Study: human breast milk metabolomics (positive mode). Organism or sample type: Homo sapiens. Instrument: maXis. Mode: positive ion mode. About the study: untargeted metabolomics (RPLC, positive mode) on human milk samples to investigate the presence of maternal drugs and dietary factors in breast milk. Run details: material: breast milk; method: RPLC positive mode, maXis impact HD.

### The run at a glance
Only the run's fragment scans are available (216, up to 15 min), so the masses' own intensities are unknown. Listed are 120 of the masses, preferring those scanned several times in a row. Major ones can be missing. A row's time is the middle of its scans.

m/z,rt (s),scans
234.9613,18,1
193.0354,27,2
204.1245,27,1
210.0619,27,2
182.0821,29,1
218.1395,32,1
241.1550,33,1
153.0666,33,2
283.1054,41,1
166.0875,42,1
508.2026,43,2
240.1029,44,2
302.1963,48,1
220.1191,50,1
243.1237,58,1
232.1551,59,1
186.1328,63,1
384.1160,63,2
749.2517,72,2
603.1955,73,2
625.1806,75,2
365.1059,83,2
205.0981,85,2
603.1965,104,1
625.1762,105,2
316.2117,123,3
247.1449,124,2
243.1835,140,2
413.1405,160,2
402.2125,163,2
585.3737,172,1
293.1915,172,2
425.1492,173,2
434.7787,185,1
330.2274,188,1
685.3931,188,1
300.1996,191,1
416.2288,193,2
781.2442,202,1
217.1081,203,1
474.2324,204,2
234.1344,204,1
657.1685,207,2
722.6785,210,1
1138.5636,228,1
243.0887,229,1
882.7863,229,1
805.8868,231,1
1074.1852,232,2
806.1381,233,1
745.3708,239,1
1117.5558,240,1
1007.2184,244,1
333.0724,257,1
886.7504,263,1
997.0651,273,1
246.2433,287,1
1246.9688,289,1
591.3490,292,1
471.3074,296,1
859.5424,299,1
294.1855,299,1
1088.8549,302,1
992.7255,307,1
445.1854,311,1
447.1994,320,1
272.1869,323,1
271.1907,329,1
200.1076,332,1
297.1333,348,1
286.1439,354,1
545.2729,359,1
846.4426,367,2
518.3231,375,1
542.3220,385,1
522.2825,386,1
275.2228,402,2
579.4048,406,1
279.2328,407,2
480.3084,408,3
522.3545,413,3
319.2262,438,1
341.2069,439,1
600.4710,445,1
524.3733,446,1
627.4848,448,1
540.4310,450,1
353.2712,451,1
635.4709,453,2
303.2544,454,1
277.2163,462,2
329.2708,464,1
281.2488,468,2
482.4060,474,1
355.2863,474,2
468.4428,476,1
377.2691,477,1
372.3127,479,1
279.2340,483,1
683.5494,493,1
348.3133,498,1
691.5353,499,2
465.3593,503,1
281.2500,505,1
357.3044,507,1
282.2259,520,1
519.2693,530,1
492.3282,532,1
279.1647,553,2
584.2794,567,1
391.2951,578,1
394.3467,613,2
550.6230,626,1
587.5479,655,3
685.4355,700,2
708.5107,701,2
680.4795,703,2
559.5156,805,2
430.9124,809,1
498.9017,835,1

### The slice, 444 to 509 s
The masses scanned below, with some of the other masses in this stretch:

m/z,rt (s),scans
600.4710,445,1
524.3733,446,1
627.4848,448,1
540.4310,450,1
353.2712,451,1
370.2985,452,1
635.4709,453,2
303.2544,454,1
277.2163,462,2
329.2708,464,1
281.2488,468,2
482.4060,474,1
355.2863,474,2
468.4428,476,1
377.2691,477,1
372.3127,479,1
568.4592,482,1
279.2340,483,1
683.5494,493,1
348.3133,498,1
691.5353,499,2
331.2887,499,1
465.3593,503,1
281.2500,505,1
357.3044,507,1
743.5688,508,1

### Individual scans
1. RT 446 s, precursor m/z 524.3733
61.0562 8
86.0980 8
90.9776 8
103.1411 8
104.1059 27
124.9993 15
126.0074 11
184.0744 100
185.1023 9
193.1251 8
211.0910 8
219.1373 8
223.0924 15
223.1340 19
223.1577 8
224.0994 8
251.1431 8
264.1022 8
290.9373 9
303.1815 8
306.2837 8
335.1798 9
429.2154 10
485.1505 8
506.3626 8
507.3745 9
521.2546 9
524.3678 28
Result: lysophosphatidylcholine; LPC 18:0; C26H54NO7P; [M+H]+.

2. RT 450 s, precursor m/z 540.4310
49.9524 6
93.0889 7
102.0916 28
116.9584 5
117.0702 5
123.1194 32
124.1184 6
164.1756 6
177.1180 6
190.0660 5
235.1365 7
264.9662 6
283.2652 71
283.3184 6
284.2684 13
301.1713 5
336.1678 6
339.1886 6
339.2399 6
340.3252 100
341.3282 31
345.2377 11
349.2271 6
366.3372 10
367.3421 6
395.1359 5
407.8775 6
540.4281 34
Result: C31H58NO6+; most likely C31H57NO6 as [M+H]+. No structure assigned. (p = 0.76). Likely class: Fatty Acyls.
Ranked candidates for C31H57NO6 [M+H]+: CCCCCCCCCCCCCCCC(=O)OCCN1C(C)(C)CC(OC(=O)CCC(=O)O)CC1(C)C (in silico) (0.23); something else (0.77)

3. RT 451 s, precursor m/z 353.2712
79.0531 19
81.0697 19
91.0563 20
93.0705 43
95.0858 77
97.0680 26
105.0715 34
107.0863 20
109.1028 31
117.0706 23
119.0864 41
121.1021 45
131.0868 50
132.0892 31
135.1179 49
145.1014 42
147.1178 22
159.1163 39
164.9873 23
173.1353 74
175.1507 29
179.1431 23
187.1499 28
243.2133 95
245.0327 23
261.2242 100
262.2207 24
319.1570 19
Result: Ion formula probably C21H37O4+. (p = 0.79)

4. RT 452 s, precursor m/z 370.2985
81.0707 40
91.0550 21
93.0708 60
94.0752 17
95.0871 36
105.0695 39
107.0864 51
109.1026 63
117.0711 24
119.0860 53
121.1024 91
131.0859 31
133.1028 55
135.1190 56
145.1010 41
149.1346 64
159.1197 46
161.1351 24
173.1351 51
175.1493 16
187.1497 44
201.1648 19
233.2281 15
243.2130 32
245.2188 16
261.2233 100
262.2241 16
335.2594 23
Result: C21H40NO4+; most likely C21H36O4 as [M+NH4]+. No structure assigned. (p = 0.94)

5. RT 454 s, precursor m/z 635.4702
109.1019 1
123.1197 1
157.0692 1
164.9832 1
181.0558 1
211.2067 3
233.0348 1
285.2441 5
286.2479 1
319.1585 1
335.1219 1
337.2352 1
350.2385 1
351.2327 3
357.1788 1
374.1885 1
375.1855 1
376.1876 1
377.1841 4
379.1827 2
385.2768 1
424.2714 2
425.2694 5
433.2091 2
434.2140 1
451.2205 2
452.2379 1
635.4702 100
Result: Fragments with one fitting formula: 109.1019 C8H13+.

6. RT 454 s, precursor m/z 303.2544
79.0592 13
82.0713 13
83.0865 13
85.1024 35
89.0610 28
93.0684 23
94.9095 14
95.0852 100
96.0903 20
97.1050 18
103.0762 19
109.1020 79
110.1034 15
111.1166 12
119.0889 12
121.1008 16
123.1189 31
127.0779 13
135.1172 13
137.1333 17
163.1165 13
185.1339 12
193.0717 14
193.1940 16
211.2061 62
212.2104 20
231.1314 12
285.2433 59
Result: A weak lead: MG 14:0, C17H34O4, [M+H]+. (p = 0.61)

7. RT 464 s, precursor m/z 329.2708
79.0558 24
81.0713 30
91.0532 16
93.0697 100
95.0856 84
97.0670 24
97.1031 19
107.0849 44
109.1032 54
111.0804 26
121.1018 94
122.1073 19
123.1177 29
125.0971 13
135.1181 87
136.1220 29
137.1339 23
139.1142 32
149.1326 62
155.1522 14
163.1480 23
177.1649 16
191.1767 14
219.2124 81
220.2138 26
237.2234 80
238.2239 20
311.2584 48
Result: C19H37O4+; most likely C19H36O4 as [M+H]+. No structure assigned. (p = 0.97) Likely class: Glycerolipids.

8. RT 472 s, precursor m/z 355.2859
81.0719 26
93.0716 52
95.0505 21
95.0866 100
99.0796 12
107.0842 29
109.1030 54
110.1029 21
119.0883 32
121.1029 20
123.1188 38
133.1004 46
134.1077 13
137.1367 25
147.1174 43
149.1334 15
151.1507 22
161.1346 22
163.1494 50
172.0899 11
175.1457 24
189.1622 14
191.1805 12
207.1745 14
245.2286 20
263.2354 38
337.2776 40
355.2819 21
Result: Level 3: C21H38O4 | [M+H]+ | MG 18:2 or isomer. The chain is known only by its carbons and double bonds. Compound class: monoacylglycerol.

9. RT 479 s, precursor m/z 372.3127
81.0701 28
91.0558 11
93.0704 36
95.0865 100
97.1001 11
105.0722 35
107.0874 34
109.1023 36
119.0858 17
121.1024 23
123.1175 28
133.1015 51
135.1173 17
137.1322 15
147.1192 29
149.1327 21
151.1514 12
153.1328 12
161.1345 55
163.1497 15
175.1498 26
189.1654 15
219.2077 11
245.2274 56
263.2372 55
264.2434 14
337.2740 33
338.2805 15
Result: Appears at about the same time as scan 8, and the two masses fit one molecule, C21H38O4, as [M+H]+ there and [M+NH4]+ here. Tentative: MG 18:2 (C21H38O4, [M+NH4]+). Double-bond position and branching are not determined.

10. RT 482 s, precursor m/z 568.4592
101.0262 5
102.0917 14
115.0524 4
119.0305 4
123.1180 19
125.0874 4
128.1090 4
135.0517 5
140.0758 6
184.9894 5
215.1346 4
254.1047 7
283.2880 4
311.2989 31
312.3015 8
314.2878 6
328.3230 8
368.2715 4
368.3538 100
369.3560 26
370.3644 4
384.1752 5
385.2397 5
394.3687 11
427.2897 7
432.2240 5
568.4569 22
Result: C33H62NO6+; most likely C33H61NO6 as [M+H]+. No structure assigned. (p = 0.80).
Ranked candidates for C33H61NO6 [M+H]+: CCCCCCCCCCCCCCCCCC(=O)OCCN1C(C)(C)CC(OC(=O)CCC(=O)O)CC1(C)C (in silico) (0.21); something else (0.79)

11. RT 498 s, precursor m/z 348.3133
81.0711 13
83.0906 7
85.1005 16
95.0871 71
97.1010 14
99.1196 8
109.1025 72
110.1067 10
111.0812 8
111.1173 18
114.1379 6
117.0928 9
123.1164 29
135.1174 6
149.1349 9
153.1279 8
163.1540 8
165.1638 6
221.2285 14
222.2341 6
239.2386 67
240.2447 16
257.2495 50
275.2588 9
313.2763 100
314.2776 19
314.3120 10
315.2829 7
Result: C19H42NO4+; most likely C19H38O4 as [M+NH4]+. No structure assigned. (p = 0.93)

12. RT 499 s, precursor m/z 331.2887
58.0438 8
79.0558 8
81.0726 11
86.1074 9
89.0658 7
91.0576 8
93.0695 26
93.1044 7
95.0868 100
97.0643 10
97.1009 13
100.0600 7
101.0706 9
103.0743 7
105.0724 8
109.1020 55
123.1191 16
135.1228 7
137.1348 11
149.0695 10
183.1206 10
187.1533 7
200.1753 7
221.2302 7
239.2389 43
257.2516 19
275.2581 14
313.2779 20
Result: Appears at about the same time as scan 11, and the two masses fit one molecule, C19H38O4, as [M+NH4]+ there and [M+H]+ here. From this scan alone: Losses from the precursor: H2O to 313.2779. Fragments with one fitting formula: 109.1020 C8H13+, 101.0706 C4H9N2O+, 97.1009 C7H13+, 95.0868 C7H11+, 79.0558 C6H7+.

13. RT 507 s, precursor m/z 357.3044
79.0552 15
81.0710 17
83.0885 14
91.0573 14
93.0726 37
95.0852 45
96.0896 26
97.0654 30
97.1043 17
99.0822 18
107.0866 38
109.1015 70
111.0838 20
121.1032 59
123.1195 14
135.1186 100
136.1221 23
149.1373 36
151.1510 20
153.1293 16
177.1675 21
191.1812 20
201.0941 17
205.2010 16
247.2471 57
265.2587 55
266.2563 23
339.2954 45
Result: Ion formula probably C21H41O4+. This scan alone may not settle the call. Much of the strong signal is not assigned to this ion.

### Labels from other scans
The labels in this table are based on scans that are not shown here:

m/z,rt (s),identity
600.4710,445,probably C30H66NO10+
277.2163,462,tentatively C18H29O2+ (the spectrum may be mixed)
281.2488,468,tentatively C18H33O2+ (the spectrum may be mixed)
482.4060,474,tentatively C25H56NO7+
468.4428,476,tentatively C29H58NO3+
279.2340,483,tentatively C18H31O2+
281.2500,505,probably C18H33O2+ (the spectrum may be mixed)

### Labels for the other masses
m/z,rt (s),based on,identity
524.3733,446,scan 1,"LPC 18:0, C26H54NO7P [M+H]+"
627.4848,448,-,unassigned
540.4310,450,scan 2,probably C31H57NO6 [M+H]+
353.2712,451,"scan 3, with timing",probably [M+H]+ of the molecule that gives 370.2985 (C21H36O4)
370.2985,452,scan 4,probably C21H36O4 [M+NH4]+
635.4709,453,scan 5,unassigned
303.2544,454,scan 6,"tentatively MG 14:0, C17H34O4 [M+H]+"
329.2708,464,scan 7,probably C19H36O4 [M+H]+
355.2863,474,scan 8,"tentatively MG 18:2 or an isomer, C21H38O4 [M+H]+"
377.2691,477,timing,probably [M+Na]+ of the molecule that gives 355.2863 (tentatively MG 18:2 or an isomer)
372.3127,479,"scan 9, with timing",probably [M+NH4]+ of the molecule that gives 355.2863 (tentatively MG 18:2 or an isomer)
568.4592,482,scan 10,probably C33H61NO6 [M+H]+
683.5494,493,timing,probably [2M+Na]+ of the molecule that gives 348.3133 (C19H38O4)
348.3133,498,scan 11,probably C19H38O4 [M+NH4]+
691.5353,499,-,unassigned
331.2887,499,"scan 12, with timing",probably [M+H]+ of the molecule that gives 348.3133 (C19H38O4)
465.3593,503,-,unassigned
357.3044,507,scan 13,tentatively C21H41O4+ (the spectrum may be mixed)
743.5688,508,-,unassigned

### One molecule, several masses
- At 452 s, 2 masses probably come from one molecule, C21H36O4: 370.2985 [M+NH4]+ and 353.2712 [M+H]+.
- At 474 s, 3 masses probably come from one molecule, tentatively MG 18:2 or an isomer (C21H38O4): 355.2863 [M+H]+, 377.2691 [M+Na]+ and 372.3127 [M+NH4]+.
- At 498 s, 3 masses probably come from one molecule, C19H38O4: 348.3133 [M+NH4]+, 331.2887 [M+H]+ and 683.5494 [2M+Na]+.